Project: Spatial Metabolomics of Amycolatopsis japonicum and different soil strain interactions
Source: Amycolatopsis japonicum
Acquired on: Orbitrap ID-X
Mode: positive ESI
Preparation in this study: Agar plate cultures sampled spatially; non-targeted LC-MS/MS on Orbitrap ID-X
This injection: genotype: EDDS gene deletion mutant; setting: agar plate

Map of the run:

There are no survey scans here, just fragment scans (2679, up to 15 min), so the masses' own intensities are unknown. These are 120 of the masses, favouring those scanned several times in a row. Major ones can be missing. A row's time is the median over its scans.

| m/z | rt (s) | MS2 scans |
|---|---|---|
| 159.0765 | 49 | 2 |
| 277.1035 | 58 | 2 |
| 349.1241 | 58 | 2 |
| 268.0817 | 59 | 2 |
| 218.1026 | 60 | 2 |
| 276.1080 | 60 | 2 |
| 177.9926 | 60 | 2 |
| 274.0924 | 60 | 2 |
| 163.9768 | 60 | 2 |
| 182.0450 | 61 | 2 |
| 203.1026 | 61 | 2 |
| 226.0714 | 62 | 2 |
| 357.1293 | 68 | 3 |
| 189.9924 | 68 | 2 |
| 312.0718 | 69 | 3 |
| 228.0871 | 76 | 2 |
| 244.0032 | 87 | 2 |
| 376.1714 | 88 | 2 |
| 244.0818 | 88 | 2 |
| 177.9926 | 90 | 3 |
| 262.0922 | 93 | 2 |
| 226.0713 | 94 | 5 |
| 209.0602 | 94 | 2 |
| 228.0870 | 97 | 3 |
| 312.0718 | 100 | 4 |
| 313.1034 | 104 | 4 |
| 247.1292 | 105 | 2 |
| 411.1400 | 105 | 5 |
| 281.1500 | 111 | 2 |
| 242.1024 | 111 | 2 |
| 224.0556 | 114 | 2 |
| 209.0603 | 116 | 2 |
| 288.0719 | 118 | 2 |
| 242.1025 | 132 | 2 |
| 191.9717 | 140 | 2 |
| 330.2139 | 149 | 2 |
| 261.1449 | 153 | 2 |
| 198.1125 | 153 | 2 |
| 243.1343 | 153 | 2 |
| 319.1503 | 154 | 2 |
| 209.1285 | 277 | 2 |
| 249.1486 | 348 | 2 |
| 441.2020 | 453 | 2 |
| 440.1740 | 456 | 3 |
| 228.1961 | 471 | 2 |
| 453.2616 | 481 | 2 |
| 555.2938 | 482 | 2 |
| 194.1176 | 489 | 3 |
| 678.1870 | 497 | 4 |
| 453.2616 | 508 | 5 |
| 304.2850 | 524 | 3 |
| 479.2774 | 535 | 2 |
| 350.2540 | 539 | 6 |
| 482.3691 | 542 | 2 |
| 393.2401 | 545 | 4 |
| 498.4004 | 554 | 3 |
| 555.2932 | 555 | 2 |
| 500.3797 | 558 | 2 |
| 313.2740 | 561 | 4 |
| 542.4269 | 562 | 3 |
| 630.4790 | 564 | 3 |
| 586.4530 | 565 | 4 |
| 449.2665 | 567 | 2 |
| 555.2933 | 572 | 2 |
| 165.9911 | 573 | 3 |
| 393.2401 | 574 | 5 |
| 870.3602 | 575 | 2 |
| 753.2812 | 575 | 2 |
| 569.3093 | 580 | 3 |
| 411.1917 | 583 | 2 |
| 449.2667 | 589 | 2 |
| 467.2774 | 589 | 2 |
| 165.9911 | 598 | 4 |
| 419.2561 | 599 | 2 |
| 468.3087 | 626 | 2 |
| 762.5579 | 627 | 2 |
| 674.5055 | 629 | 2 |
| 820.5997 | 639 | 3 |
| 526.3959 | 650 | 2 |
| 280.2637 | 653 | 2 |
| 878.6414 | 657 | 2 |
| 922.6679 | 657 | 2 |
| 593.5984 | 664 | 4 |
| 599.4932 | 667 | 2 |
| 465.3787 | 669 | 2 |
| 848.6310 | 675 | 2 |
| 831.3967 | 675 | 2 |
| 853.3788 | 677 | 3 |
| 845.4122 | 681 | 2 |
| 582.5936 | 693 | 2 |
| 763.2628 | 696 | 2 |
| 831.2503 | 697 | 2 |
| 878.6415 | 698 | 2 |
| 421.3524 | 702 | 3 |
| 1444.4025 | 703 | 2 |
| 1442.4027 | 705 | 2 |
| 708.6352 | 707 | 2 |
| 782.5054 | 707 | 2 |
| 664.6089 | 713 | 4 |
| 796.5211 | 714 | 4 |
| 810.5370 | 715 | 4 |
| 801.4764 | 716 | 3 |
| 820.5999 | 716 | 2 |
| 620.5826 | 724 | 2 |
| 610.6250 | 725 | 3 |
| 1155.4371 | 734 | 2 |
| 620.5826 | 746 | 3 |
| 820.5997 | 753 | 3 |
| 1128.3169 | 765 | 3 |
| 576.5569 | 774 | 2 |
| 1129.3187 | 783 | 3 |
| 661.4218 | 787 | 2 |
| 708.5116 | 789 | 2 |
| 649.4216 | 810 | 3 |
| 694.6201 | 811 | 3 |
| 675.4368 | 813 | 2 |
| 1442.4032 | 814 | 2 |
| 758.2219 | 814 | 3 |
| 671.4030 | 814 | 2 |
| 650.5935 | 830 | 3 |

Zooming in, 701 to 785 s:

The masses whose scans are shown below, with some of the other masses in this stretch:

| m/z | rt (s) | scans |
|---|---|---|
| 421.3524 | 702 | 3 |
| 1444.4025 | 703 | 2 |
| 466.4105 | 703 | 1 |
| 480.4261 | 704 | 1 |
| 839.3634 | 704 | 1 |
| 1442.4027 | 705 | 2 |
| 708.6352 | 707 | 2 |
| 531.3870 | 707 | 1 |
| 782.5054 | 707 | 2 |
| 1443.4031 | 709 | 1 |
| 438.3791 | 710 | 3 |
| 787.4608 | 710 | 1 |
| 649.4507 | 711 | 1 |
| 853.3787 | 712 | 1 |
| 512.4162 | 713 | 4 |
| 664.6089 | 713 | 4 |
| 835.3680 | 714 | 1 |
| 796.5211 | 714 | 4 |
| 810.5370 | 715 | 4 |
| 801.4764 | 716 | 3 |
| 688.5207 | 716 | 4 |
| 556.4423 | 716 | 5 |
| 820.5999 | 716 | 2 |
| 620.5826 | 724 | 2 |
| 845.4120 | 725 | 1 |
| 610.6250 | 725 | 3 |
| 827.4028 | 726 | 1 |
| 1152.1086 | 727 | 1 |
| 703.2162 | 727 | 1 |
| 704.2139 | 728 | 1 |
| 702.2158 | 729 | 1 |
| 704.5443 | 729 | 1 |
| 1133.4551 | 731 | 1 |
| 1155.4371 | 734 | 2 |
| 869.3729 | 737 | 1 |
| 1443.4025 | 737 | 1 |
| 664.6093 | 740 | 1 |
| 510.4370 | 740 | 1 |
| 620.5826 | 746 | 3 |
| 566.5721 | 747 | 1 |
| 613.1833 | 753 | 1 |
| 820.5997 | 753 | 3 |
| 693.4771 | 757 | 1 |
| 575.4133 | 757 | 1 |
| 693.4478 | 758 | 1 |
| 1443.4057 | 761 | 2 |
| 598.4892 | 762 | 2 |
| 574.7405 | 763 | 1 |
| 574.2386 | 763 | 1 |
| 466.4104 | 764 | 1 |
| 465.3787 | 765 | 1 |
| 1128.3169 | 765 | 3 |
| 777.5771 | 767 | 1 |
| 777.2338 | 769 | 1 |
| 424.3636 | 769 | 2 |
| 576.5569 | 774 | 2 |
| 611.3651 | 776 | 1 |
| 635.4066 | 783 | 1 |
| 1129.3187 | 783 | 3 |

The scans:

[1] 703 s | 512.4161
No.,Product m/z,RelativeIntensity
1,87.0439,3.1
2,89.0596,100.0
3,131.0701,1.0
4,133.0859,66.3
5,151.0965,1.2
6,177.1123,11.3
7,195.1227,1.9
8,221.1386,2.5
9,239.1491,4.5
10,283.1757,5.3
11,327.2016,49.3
C26H58NO8+; most likely C26H54O8 as [M+NH4]+. No structure assigned. Confidence 0.96. Likely class: Organooxygen compounds.
Fragment ions:
  327.2016 C14H31O8+
  283.1757 C12H27O7+
  239.1491 C10H23O6+
  177.1123 C8H17O4+
  133.0859 C6H13O3+
  89.0596 C4H9O2+

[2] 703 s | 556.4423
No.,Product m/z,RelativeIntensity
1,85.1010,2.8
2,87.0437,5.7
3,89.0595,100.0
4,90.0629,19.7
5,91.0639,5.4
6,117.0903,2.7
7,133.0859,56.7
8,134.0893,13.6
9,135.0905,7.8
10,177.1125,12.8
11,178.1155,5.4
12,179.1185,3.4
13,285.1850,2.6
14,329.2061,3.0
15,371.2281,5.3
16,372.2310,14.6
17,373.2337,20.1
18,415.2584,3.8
[M+NH4]+ of C28H58O9; probably Octaethylene glycol monododecyl ether, CCCCCCCCCCCCOCCOCCOCCOCCOCCOCCOCCOCCO or a near isomer. Confidence 0.72. Likely class: Organooxygen compounds.
Fragment ions:
  371.2281 C16H35O9+
  177.1125 C8H17O4+
  133.0859 C6H13O3+
  89.0595 C4H9O2+
  87.0437 C4H7O2+

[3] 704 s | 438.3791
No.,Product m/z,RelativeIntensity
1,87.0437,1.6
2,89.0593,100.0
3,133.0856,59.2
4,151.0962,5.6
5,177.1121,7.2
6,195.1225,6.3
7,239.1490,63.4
C23H52NO6+; most likely C23H48O6 as [M+NH4]+. No structure assigned. Confidence 0.90. Likely class: Organooxygen compounds.
Fragment ions:
  239.1490 C10H23O6+
  195.1225 C8H19O5+
  151.0962 C6H15O4+
Candidates for C23H48O6 [M+NH4]+, with the chance of each:
  0.13 2-[2-[2-[2-(2-tridecoxyethoxy)ethoxy]ethoxy]ethoxy]ethanol, CCCCCCCCCCCCCOCCOCCOCCOCCOCCO
  0.08 CCCCCCCCCCCC(C)OCCOCCOCCOCCOCCO (in silico)
  0.03 CCCCCCCC(CCCCC)OCCOCCOCCOCCOCCO
  0.76 something else

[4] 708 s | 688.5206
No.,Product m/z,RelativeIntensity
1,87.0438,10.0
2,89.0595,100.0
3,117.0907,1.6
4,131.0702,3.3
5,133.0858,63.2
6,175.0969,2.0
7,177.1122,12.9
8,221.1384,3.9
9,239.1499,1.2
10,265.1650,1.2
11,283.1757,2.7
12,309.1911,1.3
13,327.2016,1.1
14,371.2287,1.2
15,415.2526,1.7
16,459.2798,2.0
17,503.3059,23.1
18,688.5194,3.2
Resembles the [M+NH4]+ spectrum of Polidocanol (CCCCCCCCCCCCOCCOCCOCCOCCOCCOCCOCCOCCOCCO, m/z 600.4681); the precursor differs by +C4H8O2. (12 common, 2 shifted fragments) Likely C34H70O12, observed as [M+NH4]+. The scaffold is a hypothesis.
Fragment ions:
  688.5194 C34H74NO12+ (precursor)
  503.3059 C22H47O12+
  459.2798 C20H43O11+
  415.2526 C18H39O10+
  327.2016 C14H31O8+
  309.1911 C14H29O7+
  283.1757 C12H27O7+
  265.1650 C12H25O6+
  221.1384 C10H21O5+
  177.1122 C8H17O4+
  175.0969 C8H15O4+
  133.0858 C6H13O3+
  131.0702 C6H11O3+
  117.0907 C6H13O2+
  89.0595 C4H9O2+
  87.0438 C4H7O2+

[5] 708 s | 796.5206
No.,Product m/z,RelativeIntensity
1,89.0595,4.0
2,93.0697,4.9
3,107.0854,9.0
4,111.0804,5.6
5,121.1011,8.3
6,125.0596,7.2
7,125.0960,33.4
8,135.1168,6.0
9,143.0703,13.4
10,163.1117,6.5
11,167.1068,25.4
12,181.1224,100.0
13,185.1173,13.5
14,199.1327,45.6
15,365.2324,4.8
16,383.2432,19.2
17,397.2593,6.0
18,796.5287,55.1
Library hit: Trinactin; C43H70O12; [M+NH4]+; CCC1CC2CCC(O2)C(C)C(=O)OC(CC)CC2CCC(O2)C(C)C(=O)OC(CC)CC2CCC(O2)C(C)C(=O)OC(C)CC2CCC(O2)C(C)C(=O)O1. Belongs to Phenylpropanoids and polyketides > Macrolides and analogues.
Fragment ions:
  796.5287 C43H74NO12+ (precursor)
  383.2432 C21H35O6+
  365.2324 C21H33O5+
  199.1327 C11H19O3+
  185.1173 C10H17O3+
  181.1224 C11H17O2+
  167.1068 C10H15O2+
  163.1117 C11H15O+
  143.0703 C7H11O3+
  135.1168 C10H15+
  125.0960 C8H13O+
  121.1011 C9H13+
  111.0804 C7H11O+
  107.0854 C8H11+
  93.0697 C7H9+

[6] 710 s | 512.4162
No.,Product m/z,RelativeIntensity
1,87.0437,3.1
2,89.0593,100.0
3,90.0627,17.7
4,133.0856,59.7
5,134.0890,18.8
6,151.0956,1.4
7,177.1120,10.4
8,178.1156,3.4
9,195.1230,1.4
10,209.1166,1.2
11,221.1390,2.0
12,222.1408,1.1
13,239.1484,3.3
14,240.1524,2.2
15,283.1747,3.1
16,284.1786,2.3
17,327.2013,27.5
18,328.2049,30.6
C26H58NO8+; most likely C26H54O8 as [M+NH4]+. No structure assigned. Confidence 0.93. Likely class: Organooxygen compounds.
Fragment ions:
  327.2013 C14H31O8+
  177.1120 C8H17O4+
  133.0856 C6H13O3+
  89.0593 C4H9O2+

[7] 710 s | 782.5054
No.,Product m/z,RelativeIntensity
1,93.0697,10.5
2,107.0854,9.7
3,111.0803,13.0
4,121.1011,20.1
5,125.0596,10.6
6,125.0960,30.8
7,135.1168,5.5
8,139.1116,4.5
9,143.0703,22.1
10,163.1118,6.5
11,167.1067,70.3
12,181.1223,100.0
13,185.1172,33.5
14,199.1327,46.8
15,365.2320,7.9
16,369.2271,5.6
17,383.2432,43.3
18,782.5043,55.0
Level 2: Dinactin | C42H68O12 | [M+NH4]+ | CC1C(=O)OC(CC)CC2CCC(O2)C(C)C(=O)OC(C)CC2CCC(O2)C(C)C(=O)OC(CC)CC2CCC(O2)C(C)C(=O)OC(C)CC2CCC1O2. Belongs to Phenylpropanoids and polyketides > Macrolides and analogues.
Fragment ions:
  782.5043 C42H72NO12+ (precursor)
  383.2432 C21H35O6+
  369.2271 C20H33O6+
  365.2320 C21H33O5+
  199.1327 C11H19O3+
  185.1172 C10H17O3+
  181.1223 C11H17O2+
  167.1067 C10H15O2+
  163.1118 C11H15O+
  143.0703 C7H11O3+
  125.0960 C8H13O+
  121.1011 C9H13+
  111.0803 C7H11O+
  93.0697 C7H9+

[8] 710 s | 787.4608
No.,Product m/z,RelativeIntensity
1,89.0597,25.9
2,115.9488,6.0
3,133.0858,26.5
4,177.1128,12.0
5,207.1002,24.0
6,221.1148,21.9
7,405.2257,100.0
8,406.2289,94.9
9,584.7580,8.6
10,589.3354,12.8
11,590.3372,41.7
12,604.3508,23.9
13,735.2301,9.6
Comes out with scan 7, and together they fit one molecule, C42H68O12, as [M+NH4]+ there and [M+Na]+ here. C42H68O12, [M+Na]+: Dinactin or an isomer (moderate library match). CCC1CC2CCC(O2)C(C)C(=O)OC(C)CC2CCC(O2)C(C)C(=O)OC(CC)CC2CCC(O2)C(C)C(=O)OC(C)CC2CCC(O2)C(C)C(=O)O1. (Phenylpropanoids and polyketides > Macrolides and analogues).
Fragment ions:
  406.2289 C30H30O+•
  405.2257 C23H33O6+
  221.1148 C11H18NaO3+

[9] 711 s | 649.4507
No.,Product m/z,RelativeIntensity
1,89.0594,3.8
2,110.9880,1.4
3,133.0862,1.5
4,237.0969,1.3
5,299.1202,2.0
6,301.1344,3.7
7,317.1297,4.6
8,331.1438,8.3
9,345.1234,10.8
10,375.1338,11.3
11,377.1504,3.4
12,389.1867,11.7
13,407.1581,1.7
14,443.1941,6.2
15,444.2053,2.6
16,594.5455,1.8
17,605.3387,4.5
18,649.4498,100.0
Ion formula C32H66NaO11+; adduct and structure open. This ion alone may not settle the call.

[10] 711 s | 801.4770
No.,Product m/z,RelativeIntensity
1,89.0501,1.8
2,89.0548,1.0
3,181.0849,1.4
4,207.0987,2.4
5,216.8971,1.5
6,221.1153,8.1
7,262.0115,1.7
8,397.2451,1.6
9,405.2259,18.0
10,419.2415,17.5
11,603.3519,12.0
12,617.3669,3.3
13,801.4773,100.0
Comes out with scan 5, and together they fit one molecule, C43H70O12, as [M+NH4]+ there and [M+Na]+ here. Formula C43H70O12, ion [M+Na]+. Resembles Trinactin (CCC1CC2CCC(O2)C(C)C(=O)OC(CC)CC2CCC(O2)C(C)C(=O)OC(CC)CC2CCC(O2)C(C)C(=O)OC(C)CC2CCC(O2)C(C)C(=O)O1) but not peak for peak; possibly an isomer. Belongs to Phenylpropanoids and polyketides > Macrolides and analogues.
Fragment ions:
  801.4773 C43H70NaO12+ (precursor)
  603.3519 C34H51O9+
  419.2415 C24H35O6+
  405.2259 C23H33O6+
  221.1153 C11H18NaO3+
  207.0987 C10H16NaO3+

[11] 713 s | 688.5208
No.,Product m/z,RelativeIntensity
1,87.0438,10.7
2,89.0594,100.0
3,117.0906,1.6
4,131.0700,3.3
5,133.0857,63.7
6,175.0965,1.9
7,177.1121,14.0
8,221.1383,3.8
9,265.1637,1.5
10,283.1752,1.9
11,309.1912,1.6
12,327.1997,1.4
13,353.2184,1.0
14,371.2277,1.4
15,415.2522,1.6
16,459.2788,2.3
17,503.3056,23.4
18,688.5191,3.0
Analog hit: Polidocanol | CCCCCCCCCCCCOCCOCCOCCOCCOCCOCCOCCOCCOCCO | [M+NH4]+ | delta +88.0524 | +C4H8O2. 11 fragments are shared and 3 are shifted. So [M+NH4]+ of C34H70O12. The link is tentative.
Fragment ions:
  688.5191 C34H74NO12+ (precursor)
  503.3056 C22H47O12+
  415.2522 C18H39O10+
  371.2277 C16H35O9+
  309.1912 C14H29O7+
  283.1752 C12H27O7+
  265.1637 C12H25O6+
  221.1383 C10H21O5+
  177.1121 C8H17O4+
  175.0965 C8H15O4+
  133.0857 C6H13O3+
  131.0700 C6H11O3+
  117.0906 C6H13O2+
  89.0594 C4H9O2+
  87.0438 C4H7O2+

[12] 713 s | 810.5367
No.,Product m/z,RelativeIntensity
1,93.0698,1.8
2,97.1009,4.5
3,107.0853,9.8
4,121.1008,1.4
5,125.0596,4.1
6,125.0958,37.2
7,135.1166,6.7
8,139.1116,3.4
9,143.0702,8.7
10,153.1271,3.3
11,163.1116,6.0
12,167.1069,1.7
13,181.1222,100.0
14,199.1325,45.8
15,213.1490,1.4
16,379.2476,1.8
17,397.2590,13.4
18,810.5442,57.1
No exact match. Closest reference: Trinactin, CCC1CC2CCC(O2)C(C)C(=O)OC(CC)CC2CCC(O2)C(C)C(=O)OC(CC)CC2CCC(O2)C(C)C(=O)OC(C)CC2CCC(O2)C(C)C(=O)O1 ([M+NH4]+ 796.5206), shifted by +14.0157 (+CH2). 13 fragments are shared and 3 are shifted. That gives C44H72O12 ([M+NH4]+). The link is tentative.
Fragment ions:
  810.5442 C44H76NO12+ (precursor)
  397.2590 C22H37O6+
  379.2476 C22H35O5+
  213.1490 C12H21O3+
  199.1325 C11H19O3+
  181.1222 C11H17O2+
  167.1069 C10H15O2+
  163.1116 C11H15O+
  153.1271 C10H17O+
  143.0702 C7H11O3+
  139.1116 C9H15O+
  135.1166 C10H15+
  125.0958 C8H13O+
  125.0596 C7H9O2+
  121.1008 C9H13+
  107.0853 C8H11+
  97.1009 C7H13+
  93.0698 C7H9+

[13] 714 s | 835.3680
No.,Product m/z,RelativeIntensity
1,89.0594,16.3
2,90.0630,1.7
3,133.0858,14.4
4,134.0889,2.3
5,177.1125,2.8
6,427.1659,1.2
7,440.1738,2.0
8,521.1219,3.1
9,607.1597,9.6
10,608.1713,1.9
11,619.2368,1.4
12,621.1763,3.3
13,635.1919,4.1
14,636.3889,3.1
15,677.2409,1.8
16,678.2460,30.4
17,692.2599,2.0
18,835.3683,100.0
By mass alone: 133.0858 C6H13O3+, 89.0594 C4H9O2+. Possible markers: 133.0858 (polyethylene glycol unit), 89.0594 (polyethylene glycol unit). Formula: undetermined. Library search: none.

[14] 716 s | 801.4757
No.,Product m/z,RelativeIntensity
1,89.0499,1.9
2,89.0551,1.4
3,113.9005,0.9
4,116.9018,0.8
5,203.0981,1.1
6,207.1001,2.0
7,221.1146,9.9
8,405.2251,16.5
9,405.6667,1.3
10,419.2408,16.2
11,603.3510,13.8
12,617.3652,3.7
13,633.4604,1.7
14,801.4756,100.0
Appears at about the same time as scan 5, and together they fit one molecule, C43H70O12, as [M+NH4]+ there and [M+Na]+ here. Formula C43H70O12, ion [M+Na]+. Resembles Trinactin (CCC1CC2CCC(O2)C(C)C(=O)OC(CC)CC2CCC(O2)C(C)C(=O)OC(CC)CC2CCC(O2)C(C)C(=O)OC(C)CC2CCC(O2)C(C)C(=O)O1) but not peak for peak; possibly an isomer. Belongs to Phenylpropanoids and polyketides / Macrolides and analogues.
Fragment ions:
  801.4756 C43H70NaO12+ (precursor)
  617.3652 C33H54NaO9+
  419.2408 C22H36NaO6+
  405.2251 C21H34NaO6+
  221.1146 C11H18NaO3+

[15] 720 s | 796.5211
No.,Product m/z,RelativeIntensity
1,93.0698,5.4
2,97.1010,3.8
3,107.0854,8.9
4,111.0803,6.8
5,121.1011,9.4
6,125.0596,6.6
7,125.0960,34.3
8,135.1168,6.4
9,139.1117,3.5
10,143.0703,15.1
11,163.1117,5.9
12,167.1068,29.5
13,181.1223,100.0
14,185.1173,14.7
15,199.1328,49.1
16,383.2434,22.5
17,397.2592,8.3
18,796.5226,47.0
Level 2: Trinactin | C43H70O12 | [M+NH4]+ | C1(CC)CC2CCC(O2)C(C)C(=O)OC(C)CC2CCC(O2)C(C)C(=O)OC(CC)CC2CCC(O2)C(C)C(=O)OC(CC)CC2CCC(O2)C(C)C(=O)O1. Class: Phenylpropanoids and polyketides / Macrolides and analogues.
Fragment ions:
  796.5226 C43H74NO12+ (precursor)
  397.2592 C22H37O6+
  383.2434 C21H35O6+
  199.1328 C11H19O3+
  185.1173 C10H17O3+
  181.1223 C11H17O2+
  167.1068 C10H15O2+
  163.1117 C11H15O+
  143.0703 C7H11O3+
  135.1168 C10H15+
  125.0960 C8H13O+
  121.1011 C9H13+
  111.0803 C7H11O+
  107.0854 C8H11+
  93.0698 C7H9+

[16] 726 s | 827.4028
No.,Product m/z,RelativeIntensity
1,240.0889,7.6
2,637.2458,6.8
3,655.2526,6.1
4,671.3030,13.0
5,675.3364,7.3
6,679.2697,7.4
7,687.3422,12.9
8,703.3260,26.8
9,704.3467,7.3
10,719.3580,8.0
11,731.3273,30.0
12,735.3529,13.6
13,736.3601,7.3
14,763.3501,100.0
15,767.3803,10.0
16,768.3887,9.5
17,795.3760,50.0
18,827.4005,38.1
Losses from the precursor: CH4O to 795.3760. Formula: undetermined. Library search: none.

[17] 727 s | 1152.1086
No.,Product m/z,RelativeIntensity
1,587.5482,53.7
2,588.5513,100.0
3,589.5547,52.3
Ion formula C72H144N4NaO4+; adduct and structure open. This ion alone may not settle the call. Much of the strong signal is not assigned to this ion.

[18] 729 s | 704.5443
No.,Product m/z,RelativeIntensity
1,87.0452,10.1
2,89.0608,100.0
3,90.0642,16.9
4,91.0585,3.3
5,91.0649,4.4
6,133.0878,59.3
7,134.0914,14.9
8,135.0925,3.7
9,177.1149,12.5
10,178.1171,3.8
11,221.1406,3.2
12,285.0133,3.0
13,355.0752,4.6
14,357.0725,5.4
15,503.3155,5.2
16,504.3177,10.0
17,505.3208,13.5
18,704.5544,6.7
Best ion formula, uncertain: C35H76NO12+. What was isolated is the M+2 isotope of that ion.

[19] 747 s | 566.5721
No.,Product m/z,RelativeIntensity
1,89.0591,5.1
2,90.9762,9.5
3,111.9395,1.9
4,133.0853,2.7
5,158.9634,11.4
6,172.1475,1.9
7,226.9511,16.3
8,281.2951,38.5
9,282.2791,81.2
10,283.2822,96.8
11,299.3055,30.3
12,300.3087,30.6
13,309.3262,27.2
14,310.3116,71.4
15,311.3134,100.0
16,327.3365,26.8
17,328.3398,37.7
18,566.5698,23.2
Ion formula C36H73N2O2+; adduct and structure open. What was isolated is the M+1 isotope of that ion.

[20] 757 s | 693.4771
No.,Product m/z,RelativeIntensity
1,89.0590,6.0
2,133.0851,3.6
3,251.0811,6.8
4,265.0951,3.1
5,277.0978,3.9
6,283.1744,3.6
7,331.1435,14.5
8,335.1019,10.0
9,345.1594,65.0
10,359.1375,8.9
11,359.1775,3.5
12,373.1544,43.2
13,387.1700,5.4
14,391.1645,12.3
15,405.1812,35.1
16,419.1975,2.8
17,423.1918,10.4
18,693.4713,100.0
Best ion formula, uncertain: C34H70NaO12+. This ion alone may not settle the call.

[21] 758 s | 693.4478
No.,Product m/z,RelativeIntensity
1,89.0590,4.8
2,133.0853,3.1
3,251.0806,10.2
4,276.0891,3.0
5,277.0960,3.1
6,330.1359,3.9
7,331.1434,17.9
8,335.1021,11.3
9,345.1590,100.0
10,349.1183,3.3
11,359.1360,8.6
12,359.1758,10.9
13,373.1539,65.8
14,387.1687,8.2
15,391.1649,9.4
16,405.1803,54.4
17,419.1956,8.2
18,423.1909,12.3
Candidate ion formulas, none certain: C41H61N2O7+, score 0.27. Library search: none.

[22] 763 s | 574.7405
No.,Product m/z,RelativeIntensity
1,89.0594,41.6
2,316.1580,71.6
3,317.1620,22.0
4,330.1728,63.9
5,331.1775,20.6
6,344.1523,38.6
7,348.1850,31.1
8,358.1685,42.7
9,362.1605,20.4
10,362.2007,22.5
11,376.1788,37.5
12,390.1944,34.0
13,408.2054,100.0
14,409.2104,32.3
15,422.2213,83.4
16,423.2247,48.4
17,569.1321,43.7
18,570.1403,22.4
By mass alone: 89.0594 C4H9O2+. Possible markers: 89.0594 (polyethylene glycol unit). Formula: undetermined. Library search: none.

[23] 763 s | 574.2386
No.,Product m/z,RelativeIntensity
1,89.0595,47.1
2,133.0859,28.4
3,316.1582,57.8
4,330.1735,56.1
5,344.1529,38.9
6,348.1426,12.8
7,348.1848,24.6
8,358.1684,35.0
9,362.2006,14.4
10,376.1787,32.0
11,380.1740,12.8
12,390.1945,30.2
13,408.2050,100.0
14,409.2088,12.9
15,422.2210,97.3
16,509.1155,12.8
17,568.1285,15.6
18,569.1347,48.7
By mass alone: 133.0859 C6H13O3+, 89.0595 C4H9O2+. Possible markers: 133.0859 (polyethylene glycol unit), 89.0595 (polyethylene glycol unit). Formula: undetermined. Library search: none.

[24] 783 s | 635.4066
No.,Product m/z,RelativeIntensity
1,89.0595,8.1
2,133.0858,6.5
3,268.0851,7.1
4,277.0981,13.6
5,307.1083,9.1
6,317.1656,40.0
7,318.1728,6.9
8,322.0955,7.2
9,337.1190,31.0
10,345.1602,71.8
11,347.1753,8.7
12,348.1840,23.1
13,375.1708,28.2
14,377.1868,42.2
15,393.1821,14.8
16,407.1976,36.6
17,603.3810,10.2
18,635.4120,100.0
By mass alone: 133.0858 C6H13O3+, 89.0595 C4H9O2+. Formula: undetermined. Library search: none.

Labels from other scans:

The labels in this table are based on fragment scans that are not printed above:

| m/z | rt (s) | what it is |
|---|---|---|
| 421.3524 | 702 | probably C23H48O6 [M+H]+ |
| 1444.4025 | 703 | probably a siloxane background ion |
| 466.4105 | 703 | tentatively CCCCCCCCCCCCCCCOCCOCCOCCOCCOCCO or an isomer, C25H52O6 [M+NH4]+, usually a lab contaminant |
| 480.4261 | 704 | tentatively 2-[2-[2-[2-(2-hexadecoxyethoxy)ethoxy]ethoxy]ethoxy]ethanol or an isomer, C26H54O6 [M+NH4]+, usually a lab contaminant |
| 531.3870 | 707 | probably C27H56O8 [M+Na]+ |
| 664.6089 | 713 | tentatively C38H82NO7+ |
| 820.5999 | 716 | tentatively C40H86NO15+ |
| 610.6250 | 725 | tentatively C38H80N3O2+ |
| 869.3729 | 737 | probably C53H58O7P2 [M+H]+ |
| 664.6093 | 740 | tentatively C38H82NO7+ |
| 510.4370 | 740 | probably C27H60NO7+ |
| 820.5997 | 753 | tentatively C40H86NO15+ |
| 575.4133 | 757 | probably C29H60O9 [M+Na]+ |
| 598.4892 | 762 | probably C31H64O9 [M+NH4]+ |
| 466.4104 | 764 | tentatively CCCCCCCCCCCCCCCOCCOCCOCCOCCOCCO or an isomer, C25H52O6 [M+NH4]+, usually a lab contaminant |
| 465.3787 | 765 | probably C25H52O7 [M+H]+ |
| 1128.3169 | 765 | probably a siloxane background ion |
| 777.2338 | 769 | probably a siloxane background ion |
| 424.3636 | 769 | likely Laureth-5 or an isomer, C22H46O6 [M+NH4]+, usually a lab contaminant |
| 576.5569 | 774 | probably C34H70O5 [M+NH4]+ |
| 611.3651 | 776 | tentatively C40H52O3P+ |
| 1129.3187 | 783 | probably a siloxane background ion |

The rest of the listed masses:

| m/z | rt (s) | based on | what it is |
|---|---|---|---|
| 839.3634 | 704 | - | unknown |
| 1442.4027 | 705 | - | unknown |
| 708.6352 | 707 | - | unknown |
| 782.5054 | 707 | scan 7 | putatively Dinactin, C42H68O12 [M+NH4]+ |
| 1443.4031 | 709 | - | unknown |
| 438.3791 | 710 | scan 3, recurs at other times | probably C23H48O6 [M+NH4]+ (perhaps background, or a peak's tail) |
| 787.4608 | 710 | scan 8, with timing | probably [M+Na]+ of the molecule that gives 782.5054 (putatively Dinactin) |
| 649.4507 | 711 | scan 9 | probably C32H66NaO11+ |
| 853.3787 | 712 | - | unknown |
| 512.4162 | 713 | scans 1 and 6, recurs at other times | probably C26H54O8 [M+NH4]+ (perhaps background, or a peak's tail) |
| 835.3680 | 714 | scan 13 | unknown |
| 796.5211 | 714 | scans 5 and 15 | putatively Trinactin, C43H70O12 [M+NH4]+ |
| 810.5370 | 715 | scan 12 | probably C44H72O12 [M+NH4]+ |
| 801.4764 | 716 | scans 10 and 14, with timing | probably [M+Na]+ of the molecule that gives 796.5211 (putatively Trinactin) |
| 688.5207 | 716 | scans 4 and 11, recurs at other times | probably C34H70O12 [M+NH4]+ (perhaps background, or a peak's tail) |
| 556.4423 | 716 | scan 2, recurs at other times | likely Octaethylene glycol monododecyl ether or an isomer, C28H58O9 [M+NH4]+, usually a lab contaminant (perhaps background, or a peak's tail) |
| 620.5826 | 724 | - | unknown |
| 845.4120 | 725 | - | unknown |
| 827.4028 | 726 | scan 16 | unknown |
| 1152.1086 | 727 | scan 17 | probably C72H144N4NaO4+ (the spectrum may be mixed) |
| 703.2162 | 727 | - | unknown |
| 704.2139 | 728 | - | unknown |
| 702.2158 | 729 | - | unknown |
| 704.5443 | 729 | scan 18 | perhaps an isotope peak of C35H76NO12+ |
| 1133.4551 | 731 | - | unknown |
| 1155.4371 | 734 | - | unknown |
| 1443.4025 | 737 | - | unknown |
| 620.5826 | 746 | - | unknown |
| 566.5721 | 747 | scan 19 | perhaps an isotope peak of C36H73N2O2+ |
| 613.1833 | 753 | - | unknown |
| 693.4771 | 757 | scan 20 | tentatively C34H70NaO12+ |
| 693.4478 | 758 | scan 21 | unknown |
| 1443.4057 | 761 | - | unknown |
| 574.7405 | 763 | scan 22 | unknown |
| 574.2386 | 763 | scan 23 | unknown |
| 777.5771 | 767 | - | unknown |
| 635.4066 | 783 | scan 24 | unknown |

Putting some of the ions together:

- At 707 s, 2 masses probably come from one molecule, putatively Dinactin (C42H68O12): 782.5054 [M+NH4]+ and 787.4608 [M+Na]+.
- At 714 s, 2 masses probably come from one molecule, putatively Trinactin (C43H70O12): 796.5211 [M+NH4]+ and 801.4764 [M+Na]+.